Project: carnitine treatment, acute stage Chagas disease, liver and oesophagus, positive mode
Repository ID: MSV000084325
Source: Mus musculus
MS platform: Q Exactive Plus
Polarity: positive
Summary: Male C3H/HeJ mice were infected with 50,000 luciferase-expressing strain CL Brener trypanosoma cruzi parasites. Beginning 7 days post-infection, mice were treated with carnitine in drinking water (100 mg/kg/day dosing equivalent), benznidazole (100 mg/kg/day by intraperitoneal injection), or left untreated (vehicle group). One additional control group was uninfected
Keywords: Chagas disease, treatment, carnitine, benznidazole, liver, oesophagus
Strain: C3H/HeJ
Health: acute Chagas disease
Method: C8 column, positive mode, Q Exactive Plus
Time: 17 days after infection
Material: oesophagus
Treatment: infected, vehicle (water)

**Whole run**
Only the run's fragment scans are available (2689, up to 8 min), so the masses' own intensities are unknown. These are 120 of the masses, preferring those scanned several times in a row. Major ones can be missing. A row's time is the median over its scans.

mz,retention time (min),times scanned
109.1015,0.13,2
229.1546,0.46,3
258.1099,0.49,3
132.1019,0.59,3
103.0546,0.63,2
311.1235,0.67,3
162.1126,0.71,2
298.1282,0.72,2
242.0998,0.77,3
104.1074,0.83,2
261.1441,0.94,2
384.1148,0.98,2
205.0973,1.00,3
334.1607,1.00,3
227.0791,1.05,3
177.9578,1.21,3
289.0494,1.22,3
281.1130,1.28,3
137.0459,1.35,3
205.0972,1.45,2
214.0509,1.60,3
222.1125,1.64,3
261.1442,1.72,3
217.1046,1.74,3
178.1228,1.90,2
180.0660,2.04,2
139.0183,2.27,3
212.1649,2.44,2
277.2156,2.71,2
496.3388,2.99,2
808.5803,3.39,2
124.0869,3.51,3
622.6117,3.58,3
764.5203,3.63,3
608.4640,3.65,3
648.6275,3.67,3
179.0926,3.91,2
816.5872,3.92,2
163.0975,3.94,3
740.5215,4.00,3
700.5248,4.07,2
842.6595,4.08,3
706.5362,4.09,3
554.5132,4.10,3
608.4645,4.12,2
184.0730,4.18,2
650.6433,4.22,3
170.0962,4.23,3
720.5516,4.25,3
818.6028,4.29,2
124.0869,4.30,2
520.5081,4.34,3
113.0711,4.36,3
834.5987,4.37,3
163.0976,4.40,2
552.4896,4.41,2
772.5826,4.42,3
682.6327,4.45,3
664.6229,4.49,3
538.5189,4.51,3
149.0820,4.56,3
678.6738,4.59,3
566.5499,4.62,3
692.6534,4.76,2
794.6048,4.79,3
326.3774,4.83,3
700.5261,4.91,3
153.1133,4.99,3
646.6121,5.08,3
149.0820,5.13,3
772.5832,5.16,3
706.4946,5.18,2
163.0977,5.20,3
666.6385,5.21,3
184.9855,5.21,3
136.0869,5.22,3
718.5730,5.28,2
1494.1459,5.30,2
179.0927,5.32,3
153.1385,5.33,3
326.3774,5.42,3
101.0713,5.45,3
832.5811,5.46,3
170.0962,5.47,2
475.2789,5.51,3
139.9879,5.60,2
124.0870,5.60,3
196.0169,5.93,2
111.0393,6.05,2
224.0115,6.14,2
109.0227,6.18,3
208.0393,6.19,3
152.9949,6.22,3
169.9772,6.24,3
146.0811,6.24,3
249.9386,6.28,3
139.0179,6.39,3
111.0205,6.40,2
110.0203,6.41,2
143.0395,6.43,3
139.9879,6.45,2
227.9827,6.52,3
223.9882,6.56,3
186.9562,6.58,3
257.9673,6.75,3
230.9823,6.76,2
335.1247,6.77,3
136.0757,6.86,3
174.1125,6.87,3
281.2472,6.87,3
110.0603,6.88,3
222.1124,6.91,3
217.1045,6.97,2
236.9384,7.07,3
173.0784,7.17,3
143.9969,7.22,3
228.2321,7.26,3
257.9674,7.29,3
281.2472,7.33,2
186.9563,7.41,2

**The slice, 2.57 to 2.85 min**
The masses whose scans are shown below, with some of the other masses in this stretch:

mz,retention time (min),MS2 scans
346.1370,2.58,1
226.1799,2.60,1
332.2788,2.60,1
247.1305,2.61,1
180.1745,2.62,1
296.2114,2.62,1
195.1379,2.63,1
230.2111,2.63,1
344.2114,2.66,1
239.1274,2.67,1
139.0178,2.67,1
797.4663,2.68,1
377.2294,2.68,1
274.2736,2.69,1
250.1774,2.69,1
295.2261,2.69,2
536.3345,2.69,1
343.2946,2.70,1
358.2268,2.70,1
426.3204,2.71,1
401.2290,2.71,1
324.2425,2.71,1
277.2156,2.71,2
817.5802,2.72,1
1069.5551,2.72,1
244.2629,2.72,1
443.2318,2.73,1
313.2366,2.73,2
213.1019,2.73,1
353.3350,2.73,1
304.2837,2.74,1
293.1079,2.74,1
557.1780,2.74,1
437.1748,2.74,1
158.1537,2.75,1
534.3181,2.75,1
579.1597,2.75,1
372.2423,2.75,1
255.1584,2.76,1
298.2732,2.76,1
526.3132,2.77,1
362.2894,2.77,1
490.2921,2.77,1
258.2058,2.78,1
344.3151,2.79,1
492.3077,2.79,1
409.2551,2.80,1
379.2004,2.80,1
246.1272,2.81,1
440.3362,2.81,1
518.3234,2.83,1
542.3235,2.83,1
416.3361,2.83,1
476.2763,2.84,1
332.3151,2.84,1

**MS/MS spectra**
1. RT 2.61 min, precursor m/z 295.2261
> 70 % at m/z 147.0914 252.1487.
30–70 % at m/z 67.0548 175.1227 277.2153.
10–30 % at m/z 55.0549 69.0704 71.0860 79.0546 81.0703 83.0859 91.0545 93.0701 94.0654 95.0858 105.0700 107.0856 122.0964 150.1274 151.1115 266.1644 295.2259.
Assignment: Ion formula C18H31O3+; adduct and structure open.
Fragment ions: m/z 295.2259 precursor; m/z 277.2153 C18H29O2+; m/z 151.1115 C10H15O+; m/z 107.0856 C8H11+; m/z 105.0700 C8H9+; m/z 95.0858 C7H11+; m/z 93.0701 C7H9+; m/z 91.0545 C7H7+; m/z 83.0859 C6H11+; m/z 81.0703 C6H9+; m/z 79.0546 C6H7+; m/z 71.0860 C5H11+; m/z 69.0704 C5H9+; m/z 67.0548 C5H7+; m/z 55.0549 C4H7+

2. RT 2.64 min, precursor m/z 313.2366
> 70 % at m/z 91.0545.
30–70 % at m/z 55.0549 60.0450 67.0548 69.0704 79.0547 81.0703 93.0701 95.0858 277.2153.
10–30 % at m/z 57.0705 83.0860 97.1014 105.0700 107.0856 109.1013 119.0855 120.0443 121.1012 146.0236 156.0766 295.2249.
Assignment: Ion formula C18H33O4+; adduct and structure open.
Fragment ions: m/z 277.2153 C18H29O2+; m/z 121.1012 C9H13+; m/z 119.0855 C9H11+; m/z 109.1013 C8H13+; m/z 107.0856 C8H11+; m/z 105.0700 C8H9+; m/z 97.1014 C7H13+; m/z 95.0858 C7H11+; m/z 93.0701 C7H9+; m/z 91.0545 C7H7+; m/z 83.0860 C6H11+; m/z 81.0703 C6H9+; m/z 79.0547 C6H7+; m/z 69.0704 C5H9+; m/z 67.0548 C5H7+; m/z 57.0705 C4H9+; m/z 55.0549 C4H7+

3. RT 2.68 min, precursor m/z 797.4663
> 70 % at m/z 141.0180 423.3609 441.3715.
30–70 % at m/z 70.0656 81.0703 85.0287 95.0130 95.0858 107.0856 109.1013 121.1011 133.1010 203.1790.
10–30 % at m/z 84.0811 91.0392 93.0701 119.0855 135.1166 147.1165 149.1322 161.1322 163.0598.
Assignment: Small ions: 161.1322 C12H17+, 149.1322 C11H17+, 147.1165 C11H15+, 135.1166 C10H15+, 133.1010 C10H13+, 121.1011 C9H13+, 119.0855 C9H11+, 109.1013 C8H13+, 107.0856 C8H11+, 95.0858 C7H11+, 95.0130 C5H3O2+, 93.0701 C7H9+, 91.0392 C3H7O3+, 85.0287 C4H5O2+, 84.0811 C5H10N+, 81.0703 C6H9+, 70.0656 C4H8N+. Commonly read as 84.0811 (lysine or pipecolate immonium), 70.0656 (proline immonium), though other structures fit. No confident formula. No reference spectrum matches.

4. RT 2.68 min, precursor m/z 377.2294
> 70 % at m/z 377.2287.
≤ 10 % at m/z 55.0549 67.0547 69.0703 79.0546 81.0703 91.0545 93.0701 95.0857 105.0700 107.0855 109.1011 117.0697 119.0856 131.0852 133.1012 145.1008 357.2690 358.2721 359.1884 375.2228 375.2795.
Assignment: Small ions: 145.1008 C11H13+, 133.1012 C10H13+, 131.0852 C10H11+, 119.0856 C9H11+, 117.0697 C9H9+, 109.1011 C8H13+, 107.0855 C8H11+, 105.0700 C8H9+, 95.0857 C7H11+, 93.0701 C7H9+, 91.0545 C7H7+, 81.0703 C6H9+, 79.0546 C6H7+, 69.0703 C5H9+, 67.0547 C5H7+, 55.0549 C4H7+. Commonly read as 91.0545 (benzyl or tropylium), though other structures fit. No confident formula. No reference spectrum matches.

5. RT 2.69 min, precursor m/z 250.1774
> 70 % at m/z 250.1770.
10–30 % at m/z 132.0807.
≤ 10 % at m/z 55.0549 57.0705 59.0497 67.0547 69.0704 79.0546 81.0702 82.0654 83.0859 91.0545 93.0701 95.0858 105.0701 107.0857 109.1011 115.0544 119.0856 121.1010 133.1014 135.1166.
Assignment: Ion formula C13H25NNaO2+; adduct and structure open. Another ion of the same compound would help confirm this.
Fragment ions: m/z 250.1770 precursor; m/z 135.1166 C10H15+; m/z 133.1014 C10H13+; m/z 121.1010 C9H13+; m/z 119.0856 C9H11+; m/z 109.1011 C8H13+; m/z 107.0857 C8H11+; m/z 105.0701 C8H9+; m/z 95.0858 C7H11+; m/z 93.0701 C7H9+; m/z 91.0545 C7H7+; m/z 83.0859 C6H11+; m/z 82.0654 C5H8N+; m/z 81.0702 C6H9+; m/z 79.0546 C6H7+; m/z 69.0704 C5H9+; m/z 67.0547 C5H7+; m/z 59.0497 C3H7O+; m/z 57.0705 C4H9+; m/z 55.0549 C4H7+

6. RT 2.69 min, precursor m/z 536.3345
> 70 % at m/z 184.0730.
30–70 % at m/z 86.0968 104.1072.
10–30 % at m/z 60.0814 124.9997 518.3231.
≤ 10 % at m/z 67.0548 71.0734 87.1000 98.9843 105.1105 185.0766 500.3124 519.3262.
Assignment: Likely formula C26H50NO8P ([M+H]+, ion C26H51NO8P+). Class: Glycerophospholipids.
Fragment ions: m/z 518.3231 C26H49NO7P+; m/z 184.0730 C5H15NO4P+; m/z 124.9997 C2H6O4P+; m/z 104.1072 C5H14NO+; m/z 86.0968 C5H12N+; m/z 60.0814 C3H10N+

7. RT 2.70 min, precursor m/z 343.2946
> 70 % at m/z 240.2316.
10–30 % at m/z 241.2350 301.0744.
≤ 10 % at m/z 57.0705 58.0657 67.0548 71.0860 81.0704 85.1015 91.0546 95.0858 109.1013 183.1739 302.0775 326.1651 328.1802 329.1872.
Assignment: [M+H]+ of C19H38N2O3. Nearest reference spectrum Lauramidopropyl betaine, CCCCCCCCCCCC(=O)NCCC[N+](C)(C)CC(=O)[O-]; the fit is partial, so an isomer is as likely. Branching and double-bond position are not determined by this spectrum. Class: Organic acids and derivatives > Carboxylic acids and derivatives.
Fragment ions: m/z 240.2316 C15H30NO+; m/z 183.1739 C12H23O+; m/z 109.1013 C8H13+; m/z 95.0858 C7H11+; m/z 85.1015 C6H13+; m/z 81.0704 C6H9+; m/z 71.0860 C5H11+; m/z 67.0548 C5H7+; m/z 58.0657 C3H8N+; m/z 57.0705 C4H9+

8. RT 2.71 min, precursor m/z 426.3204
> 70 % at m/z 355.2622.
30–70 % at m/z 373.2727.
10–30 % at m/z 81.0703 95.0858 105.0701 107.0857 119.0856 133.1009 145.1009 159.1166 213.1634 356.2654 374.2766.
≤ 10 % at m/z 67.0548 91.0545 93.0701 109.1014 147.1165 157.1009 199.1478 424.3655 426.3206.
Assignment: Level 2: cholic acid | C24H40O5 | [M+NH4]+ | CC(CCC(=O)O)C1CCC2C3C(O)CC4CC(O)CCC4(C)C3CC(O)C12C. Belongs to Steroids and steroid derivatives.
Fragment ions: m/z 426.3206 precursor; m/z 373.2727 C24H37O3+; m/z 355.2622 C24H35O2+; m/z 213.1634 C16H21+; m/z 199.1478 C15H19+; m/z 159.1166 C12H15+; m/z 157.1009 C12H13+; m/z 147.1165 C11H15+; m/z 145.1009 C11H13+; m/z 133.1009 C10H13+; m/z 119.0856 C9H11+; m/z 109.1014 C8H13+; m/z 107.0857 C8H11+; m/z 105.0701 C8H9+; m/z 95.0858 C7H11+; m/z 93.0701 C7H9+; m/z 91.0545 C7H7+; m/z 81.0703 C6H9+; m/z 67.0548 C5H7+

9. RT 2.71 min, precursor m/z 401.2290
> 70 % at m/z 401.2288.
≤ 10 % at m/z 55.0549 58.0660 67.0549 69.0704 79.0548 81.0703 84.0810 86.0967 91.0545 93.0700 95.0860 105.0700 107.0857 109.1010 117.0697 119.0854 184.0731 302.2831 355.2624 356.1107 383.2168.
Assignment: Small ions: 119.0854 C9H11+, 117.0697 C9H9+, 109.1010 C8H13+, 107.0857 C8H11+, 105.0700 C8H9+, 95.0860 C7H11+, 93.0700 C7H9+, 91.0545 C7H7+, 86.0967 C5H12N+, 84.0810 C5H10N+, 81.0703 C6H9+, 79.0548 C6H7+, 69.0704 C5H9+, 67.0549 C5H7+, 58.0660 C3H8N+, 55.0549 C4H7+. Commonly read as 91.0545 (benzyl or tropylium), 84.0810 (lysine or pipecolate immonium), though other structures fit. Formula candidates: C19H33N2O7+ 0.16. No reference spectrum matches.

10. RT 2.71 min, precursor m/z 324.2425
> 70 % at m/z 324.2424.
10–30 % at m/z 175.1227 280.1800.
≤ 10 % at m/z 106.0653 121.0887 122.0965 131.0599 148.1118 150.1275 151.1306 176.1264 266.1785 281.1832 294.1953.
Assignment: [M+H]+ of C21H29N3, probably 4-[4-(diethylamino)benzenecarboximidoyl]-N,N-diethylaniline, CCN(CC)c1ccc(C(=N)c2ccc(N(CC)CC)cc2)cc1. Class: Benzene and substituted derivatives.
Fragment ions: m/z 324.2424 precursor; m/z 280.1800 C18H22N3+; m/z 175.1227 C11H15N2+; m/z 150.1275 C10H16N+; m/z 148.1118 C10H14N+; m/z 131.0599 C8H7N2+; m/z 122.0965 C8H12N+
Ranked candidates for C21H29N3 [M+H]+: 4-[4-(diethylamino)benzenecarboximidoyl]-N,N-diethylaniline, CCN(CC)c1ccc(C(=N)c2ccc(N(CC)CC)cc2)cc1, p=0.72; 4-[[4-(diethylamino)phenyl]iminomethyl]-N,N-diethylaniline, CCN(CC)c1ccc(C=Nc2ccc(N(CC)CC)cc2)cc1, p=0.03; none of these, p=0.25

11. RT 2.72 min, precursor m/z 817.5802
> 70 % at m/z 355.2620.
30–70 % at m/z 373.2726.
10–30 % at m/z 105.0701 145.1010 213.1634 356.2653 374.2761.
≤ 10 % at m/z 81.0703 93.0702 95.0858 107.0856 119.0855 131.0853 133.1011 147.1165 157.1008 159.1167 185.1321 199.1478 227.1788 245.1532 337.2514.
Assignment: Elutes with scan 8, and the two masses fit one molecule, C24H40O5, as [M+NH4]+ there and [2M+H]+ here. That would make the ion C48H81O10+.
Fragment ions: m/z 373.2726 C24H37O3+; m/z 355.2620 C24H35O2+; m/z 337.2514 C24H33O+; m/z 245.1532 C16H21O2+; m/z 227.1788 C17H23+; m/z 213.1634 C16H21+; m/z 199.1478 C15H19+; m/z 185.1321 C14H17+; m/z 159.1167 C12H15+; m/z 157.1008 C12H13+; m/z 147.1165 C11H15+; m/z 145.1010 C11H13+; m/z 133.1011 C10H13+; m/z 131.0853 C10H11+; m/z 119.0855 C9H11+; m/z 107.0856 C8H11+; m/z 105.0701 C8H9+; m/z 95.0858 C7H11+; m/z 93.0702 C7H9+; m/z 81.0703 C6H9+

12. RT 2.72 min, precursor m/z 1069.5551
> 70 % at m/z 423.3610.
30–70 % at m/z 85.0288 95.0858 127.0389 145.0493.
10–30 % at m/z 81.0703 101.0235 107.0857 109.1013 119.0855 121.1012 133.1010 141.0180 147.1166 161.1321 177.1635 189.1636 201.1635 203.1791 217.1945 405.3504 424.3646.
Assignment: Soyasaponin bg, CC1=C(O)C(=O)CC(OC2CC(C)(C)CC3C4=CCC5C6(C)CCC(OC7OC(C(=O)O)C(O)C(O)C7OC7OC(CO)C(O)C(O)C7OC7OC(C)C(O)C(O)C7O)C(C)(CO)C6CCC5(C)C4(C)CCC23C)O1 or a close isomer (C54H84O21, [M+H]+).
Fragment ions: m/z 423.3610 C30H47O+; m/z 405.3504 C30H45+; m/z 217.1945 C16H25+; m/z 203.1791 C15H23+; m/z 201.1635 C15H21+; m/z 189.1636 C14H21+; m/z 177.1635 C13H21+; m/z 161.1321 C12H17+; m/z 147.1166 C11H15+; m/z 145.0493 C6H9O4+; m/z 141.0180 C6H5O4+; m/z 133.1010 C10H13+; m/z 127.0389 C6H7O3+; m/z 121.1012 C9H13+; m/z 119.0855 C9H11+; m/z 109.1013 C8H13+; m/z 107.0857 C8H11+; m/z 101.0235 C4H5O3+; m/z 95.0858 C7H11+; m/z 85.0288 C4H5O2+; m/z 81.0703 C6H9+
Ranked candidates: Soyasaponin bg, CC1=C(O)C(=O)CC(OC2CC(C)(C)CC3C4=CCC5C6(C)CCC(OC7OC(C(=O)O)C(O)C(O)C7OC7OC(CO)C(O)C(O)C7OC7OC(C)C(O)C(O)C7O)C(C)(CO)C6CCC5(C)C4(C)CCC23C)O1 as [M+H]+, p=0.21; Primulic acid, CC1OC(OC2C(OC3CCC4(C)C(CCC5(C)C4CC=C4C6CC(C)(C)CCC6(CO)C(O)CC45C)C3(C)C)OC(C(=O)O)C(OC3OC(COC4OC(CO)C(O)C(O)C4O)C(O)C(O)C3O)C2O)C(O)C(O)C1O as [M+H-2H2O]+, p=0.03; none of these, p=0.76

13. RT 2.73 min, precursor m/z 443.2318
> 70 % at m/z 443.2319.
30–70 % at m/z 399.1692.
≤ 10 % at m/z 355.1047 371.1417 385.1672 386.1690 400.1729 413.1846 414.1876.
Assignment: Ion formula C28H31N2O3+; adduct and structure open. Class: Benzopyrans.
Fragment ions: m/z 443.2319 precursor; m/z 413.1846 C26H25N2O3+; m/z 399.1692 C25H23N2O3+

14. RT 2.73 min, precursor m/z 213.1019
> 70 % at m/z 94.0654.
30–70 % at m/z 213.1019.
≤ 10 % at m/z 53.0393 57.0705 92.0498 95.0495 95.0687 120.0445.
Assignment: C13H12N2O, seen as [M+H]+; assigned to 1,3-Diphenylurea, O=C(Nc1ccccc1)Nc1ccccc1. Class: Benzene and substituted derivatives.
Fragment ions: m/z 213.1019 precursor; m/z 94.0654 C6H8N+
Ranked candidates for C13H12N2O [M+H]+: 1,3-Diphenylurea, O=C(Nc1ccccc1)Nc1ccccc1, p=0.96; none of these, p=0.04

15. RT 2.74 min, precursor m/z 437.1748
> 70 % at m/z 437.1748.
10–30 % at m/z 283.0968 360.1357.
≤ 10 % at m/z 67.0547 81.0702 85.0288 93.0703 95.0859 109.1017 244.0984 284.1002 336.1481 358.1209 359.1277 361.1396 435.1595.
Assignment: Neutral losses: C6H6 to 359.1277. Small ions: 85.0288 C4H5O2+. No confident formula. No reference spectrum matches.

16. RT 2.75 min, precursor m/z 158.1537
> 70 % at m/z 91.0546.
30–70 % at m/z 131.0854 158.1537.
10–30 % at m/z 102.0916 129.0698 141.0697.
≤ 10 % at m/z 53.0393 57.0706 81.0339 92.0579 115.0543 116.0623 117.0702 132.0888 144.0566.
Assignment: Tentative composition C9H20NO+. Much of the strong signal is not assigned to this ion.

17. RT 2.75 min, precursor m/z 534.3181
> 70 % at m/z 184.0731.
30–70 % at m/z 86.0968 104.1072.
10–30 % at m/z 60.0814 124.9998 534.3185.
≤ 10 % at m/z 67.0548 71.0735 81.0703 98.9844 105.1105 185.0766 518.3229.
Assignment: Likely the lipid PC 18:2 (C26H48NO8P, [M+H]+).
Fragment ions: m/z 534.3185 precursor; m/z 184.0731 C5H15NO4P+; m/z 124.9998 C2H6O4P+; m/z 104.1072 C5H14NO+; m/z 86.0968 C5H12N+; m/z 60.0814 C3H10N+

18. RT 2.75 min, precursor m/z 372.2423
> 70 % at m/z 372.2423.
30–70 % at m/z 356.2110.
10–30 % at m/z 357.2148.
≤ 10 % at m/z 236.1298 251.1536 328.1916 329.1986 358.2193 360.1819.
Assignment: Ion formula C25H30N3+; adduct and structure open. A better scan would help confirm this.
Fragment ions: m/z 372.2423 precursor; m/z 356.2110 C24H26N3+; m/z 251.1536 C17H19N2+

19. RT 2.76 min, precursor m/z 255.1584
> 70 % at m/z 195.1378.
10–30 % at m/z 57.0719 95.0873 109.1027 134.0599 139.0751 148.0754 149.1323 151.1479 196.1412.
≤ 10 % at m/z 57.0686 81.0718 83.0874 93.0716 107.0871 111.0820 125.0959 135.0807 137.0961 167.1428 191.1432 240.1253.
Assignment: Ion formula C14H23O4+; adduct and structure open. A better scan would help confirm this.
Fragment ions: m/z 195.1378 C12H19O2+; m/z 191.1432 C13H19O+; m/z 167.1428 C11H19O+; m/z 151.1479 C11H19+; m/z 149.1323 C11H17+; m/z 139.0751 C8H11O2+; m/z 137.0961 C9H13O+; m/z 135.0807 C9H11O+; m/z 125.0959 C8H13O+

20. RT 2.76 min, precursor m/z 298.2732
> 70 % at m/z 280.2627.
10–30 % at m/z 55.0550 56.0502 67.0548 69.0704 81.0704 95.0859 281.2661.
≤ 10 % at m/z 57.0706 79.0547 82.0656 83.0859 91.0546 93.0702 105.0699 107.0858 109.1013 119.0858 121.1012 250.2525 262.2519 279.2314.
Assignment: Likely the lipid SPB 18:2;O2 (C18H35NO2, [M+H]+). A better scan would help confirm this.
Fragment ions: m/z 280.2627 C18H34NO+; m/z 250.2525 C17H32N+; m/z 121.1012 C9H13+; m/z 109.1013 C8H13+; m/z 107.0858 C8H11+; m/z 95.0859 C7H11+; m/z 93.0702 C7H9+; m/z 91.0546 C7H7+; m/z 83.0859 C6H11+; m/z 82.0656 C5H8N+; m/z 81.0704 C6H9+; m/z 79.0547 C6H7+; m/z 69.0704 C5H9+; m/z 67.0548 C5H7+; m/z 57.0706 C4H9+; m/z 56.0502 C3H6N+; m/z 55.0550 C4H7+

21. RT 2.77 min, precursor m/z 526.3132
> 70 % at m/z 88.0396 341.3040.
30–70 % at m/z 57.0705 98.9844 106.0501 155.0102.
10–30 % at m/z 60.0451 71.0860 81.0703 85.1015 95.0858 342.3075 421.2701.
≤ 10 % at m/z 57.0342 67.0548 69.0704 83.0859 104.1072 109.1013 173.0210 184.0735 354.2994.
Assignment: [M+H]+ of LPS 18:0, C24H48NO9P.
Fragment ions: m/z 421.2701 C21H42O6P+; m/z 354.2994 C21H40NO3+; m/z 341.3040 C21H41O3+; m/z 184.0735 C5H15NO4P+; m/z 173.0210 C3H10O6P+; m/z 155.0102 C3H8O5P+; m/z 109.1013 C8H13+; m/z 106.0501 C3H8NO3+; m/z 104.1072 C5H14NO+; m/z 98.9844 H4O4P+; m/z 95.0858 C7H11+; m/z 88.0396 C3H6NO2+; m/z 85.1015 C6H13+; m/z 83.0859 C6H11+; m/z 81.0703 C6H9+; m/z 71.0860 C5H11+; m/z 69.0704 C5H9+; m/z 67.0548 C5H7+; m/z 60.0451 C2H6NO+; m/z 57.0705 C4H9+; m/z 57.0342 C3H5O+

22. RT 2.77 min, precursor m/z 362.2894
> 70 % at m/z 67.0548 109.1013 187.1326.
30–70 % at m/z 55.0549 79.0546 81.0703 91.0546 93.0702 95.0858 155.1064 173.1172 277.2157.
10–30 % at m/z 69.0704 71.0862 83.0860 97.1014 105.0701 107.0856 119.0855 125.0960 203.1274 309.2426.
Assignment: Likely formula C19H36O5 ([M+NH4]+, ion C19H40NO5+). Class: Fatty Acyls.
Fragment ions: m/z 309.2426 C19H33O3+; m/z 277.2157 C18H29O2+; m/z 203.1274 C10H19O4+; m/z 187.1326 C10H19O3+; m/z 173.1172 C9H17O3+; m/z 155.1064 C9H15O2+; m/z 125.0960 C8H13O+; m/z 119.0855 C9H11+; m/z 109.1013 C8H13+; m/z 107.0856 C8H11+; m/z 105.0701 C8H9+; m/z 97.1014 C7H13+; m/z 95.0858 C7H11+; m/z 93.0702 C7H9+; m/z 91.0546 C7H7+; m/z 83.0860 C6H11+; m/z 81.0703 C6H9+; m/z 79.0546 C6H7+; m/z 71.0862 C5H11+; m/z 69.0704 C5H9+; m/z 67.0548 C5H7+; m/z 55.0549 C4H7+

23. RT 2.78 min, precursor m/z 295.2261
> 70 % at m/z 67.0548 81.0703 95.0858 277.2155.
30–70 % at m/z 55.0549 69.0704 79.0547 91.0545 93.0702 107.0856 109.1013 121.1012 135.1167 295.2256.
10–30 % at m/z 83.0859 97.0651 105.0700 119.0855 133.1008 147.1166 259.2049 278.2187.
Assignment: Ion formula C18H31O3+; adduct and structure open.
Fragment ions: m/z 295.2256 precursor; m/z 277.2155 C18H29O2+; m/z 259.2049 C18H27O+; m/z 147.1166 C11H15+; m/z 135.1167 C10H15+; m/z 133.1008 C10H13+; m/z 121.1012 C9H13+; m/z 119.0855 C9H11+; m/z 109.1013 C8H13+; m/z 107.0856 C8H11+; m/z 105.0700 C8H9+; m/z 97.0651 C6H9O+; m/z 95.0858 C7H11+; m/z 93.0702 C7H9+; m/z 91.0545 C7H7+; m/z 83.0859 C6H11+; m/z 81.0703 C6H9+; m/z 79.0547 C6H7+; m/z 69.0704 C5H9+; m/z 67.0548 C5H7+; m/z 55.0549 C4H7+

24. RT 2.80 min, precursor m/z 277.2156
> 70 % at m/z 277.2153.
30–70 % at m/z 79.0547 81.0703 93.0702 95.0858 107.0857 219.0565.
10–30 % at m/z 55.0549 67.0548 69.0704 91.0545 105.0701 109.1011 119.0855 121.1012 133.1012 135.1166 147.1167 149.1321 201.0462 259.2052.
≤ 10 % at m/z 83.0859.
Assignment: Ion formula C18H29O2+; adduct and structure open.
Fragment ions: m/z 277.2153 precursor; m/z 259.2052 C18H27O+; m/z 149.1321 C11H17+; m/z 147.1167 C11H15+; m/z 135.1166 C10H15+; m/z 133.1012 C10H13+; m/z 121.1012 C9H13+; m/z 119.0855 C9H11+; m/z 109.1011 C8H13+; m/z 107.0857 C8H11+; m/z 105.0701 C8H9+; m/z 95.0858 C7H11+; m/z 93.0702 C7H9+; m/z 91.0545 C7H7+; m/z 83.0859 C6H11+; m/z 81.0703 C6H9+; m/z 79.0547 C6H7+; m/z 69.0704 C5H9+; m/z 67.0548 C5H7+; m/z 55.0549 C4H7+

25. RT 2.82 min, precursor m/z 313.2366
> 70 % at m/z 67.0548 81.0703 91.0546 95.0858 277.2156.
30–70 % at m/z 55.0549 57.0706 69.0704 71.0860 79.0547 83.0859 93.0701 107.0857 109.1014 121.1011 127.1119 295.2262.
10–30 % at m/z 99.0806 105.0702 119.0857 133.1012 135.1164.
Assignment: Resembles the [M+H]+ spectrum of FA 18:2;O (m/z 297.2424); the precursor differs by +O. That gives C18H32O4 ([M+H]+). Reads as an extra oxygen (hydroxylated or oxidized form). The scaffold is a hypothesis.
Fragment ions: m/z 295.2262 C18H31O3+; m/z 277.2156 C18H29O2+; m/z 135.1164 C10H15+; m/z 133.1012 C10H13+; m/z 127.1119 C8H15O+; m/z 121.1011 C9H13+; m/z 119.0857 C9H11+; m/z 109.1014 C8H13+; m/z 107.0857 C8H11+; m/z 105.0702 C8H9+; m/z 99.0806 C6H11O+; m/z 95.0858 C7H11+; m/z 93.0701 C7H9+; m/z 91.0546 C7H7+; m/z 83.0859 C6H11+; m/z 81.0703 C6H9+; m/z 79.0547 C6H7+; m/z 71.0860 C5H11+; m/z 69.0704 C5H9+; m/z 67.0548 C5H7+; m/z 57.0706 C4H9+; m/z 55.0549 C4H7+

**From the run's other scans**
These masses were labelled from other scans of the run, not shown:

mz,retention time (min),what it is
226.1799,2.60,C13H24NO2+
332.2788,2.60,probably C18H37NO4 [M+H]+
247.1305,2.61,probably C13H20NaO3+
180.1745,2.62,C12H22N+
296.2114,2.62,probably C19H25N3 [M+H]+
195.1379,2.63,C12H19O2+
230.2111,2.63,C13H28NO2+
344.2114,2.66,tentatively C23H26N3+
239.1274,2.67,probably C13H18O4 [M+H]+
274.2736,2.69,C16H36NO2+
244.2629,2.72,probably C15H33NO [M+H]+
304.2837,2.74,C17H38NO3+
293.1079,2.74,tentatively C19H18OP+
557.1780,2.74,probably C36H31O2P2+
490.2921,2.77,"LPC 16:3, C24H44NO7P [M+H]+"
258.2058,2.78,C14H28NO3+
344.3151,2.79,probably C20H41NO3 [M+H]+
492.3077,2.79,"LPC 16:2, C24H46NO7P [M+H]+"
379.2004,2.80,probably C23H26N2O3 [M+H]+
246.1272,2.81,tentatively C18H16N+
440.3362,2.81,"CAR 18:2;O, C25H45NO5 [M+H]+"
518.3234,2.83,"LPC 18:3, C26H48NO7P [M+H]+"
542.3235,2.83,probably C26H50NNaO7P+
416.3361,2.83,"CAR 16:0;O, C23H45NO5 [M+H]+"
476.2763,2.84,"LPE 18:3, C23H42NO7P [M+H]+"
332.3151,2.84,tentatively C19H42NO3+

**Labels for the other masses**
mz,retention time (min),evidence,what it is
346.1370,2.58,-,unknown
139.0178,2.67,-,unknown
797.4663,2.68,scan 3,unknown
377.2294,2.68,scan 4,unknown
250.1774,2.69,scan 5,probably C13H25NNaO2+
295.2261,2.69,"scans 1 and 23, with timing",probably [M+H-H2O]+ of the molecule that gives 313.2366 (C18H32O4)
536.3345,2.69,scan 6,probably C26H50NO8P [M+H]+
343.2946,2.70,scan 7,"tentatively Lauramidopropyl betaine or an isomer, C19H38N2O3 [M+H]+, usually a lab contaminant"
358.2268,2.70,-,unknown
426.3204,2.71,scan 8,"putatively cholic acid, C24H40O5 [M+NH4]+"
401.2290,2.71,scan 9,unknown
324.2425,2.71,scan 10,"likely 4-[4-(diethylamino)benzenecarboximidoyl]-N,N-diethylaniline, C21H29N3 [M+H]+, usually a lab contaminant"
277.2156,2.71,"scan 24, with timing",probably [M+H-2H2O]+ of the molecule that gives 313.2366 (C18H32O4)
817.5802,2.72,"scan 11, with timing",probably [2M+H]+ of the molecule that gives 426.3204 (putatively cholic acid)
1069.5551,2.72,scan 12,"Soyasaponin bg or an isomer, C54H84O21 [M+H]+"
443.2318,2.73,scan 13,C28H31N2O3+
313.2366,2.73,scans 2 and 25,probably C18H32O4 [M+H]+
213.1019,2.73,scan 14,"1,3-Diphenylurea, C13H12N2O [M+H]+, usually a lab contaminant"
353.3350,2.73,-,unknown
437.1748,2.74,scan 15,unknown
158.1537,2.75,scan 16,tentatively C9H20NO+ (the spectrum may be mixed)
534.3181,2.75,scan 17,"likely PC 18:2, C26H48NO8P [M+H]+"
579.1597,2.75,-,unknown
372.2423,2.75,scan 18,probably C25H30N3+
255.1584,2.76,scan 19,probably C14H23O4+
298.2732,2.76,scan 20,"likely SPB 18:2;O2, C18H35NO2 [M+H]+"
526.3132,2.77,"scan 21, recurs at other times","LPS 18:0, C24H48NO9P [M+H]+ (perhaps background, or a peak's tail)"
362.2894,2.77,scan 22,probably C19H36O5 [M+NH4]+
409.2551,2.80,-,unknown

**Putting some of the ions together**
- At 2.71 min, 2 masses probably come from one molecule, putatively cholic acid (C24H40O5): 426.3204 [M+NH4]+ and 817.5802 [2M+H]+.
- At 2.73 min, 3 masses probably come from one molecule, C18H32O4: 313.2366 [M+H]+, 295.2261 [M+H-H2O]+ and 277.2156 [M+H-2H2O]+.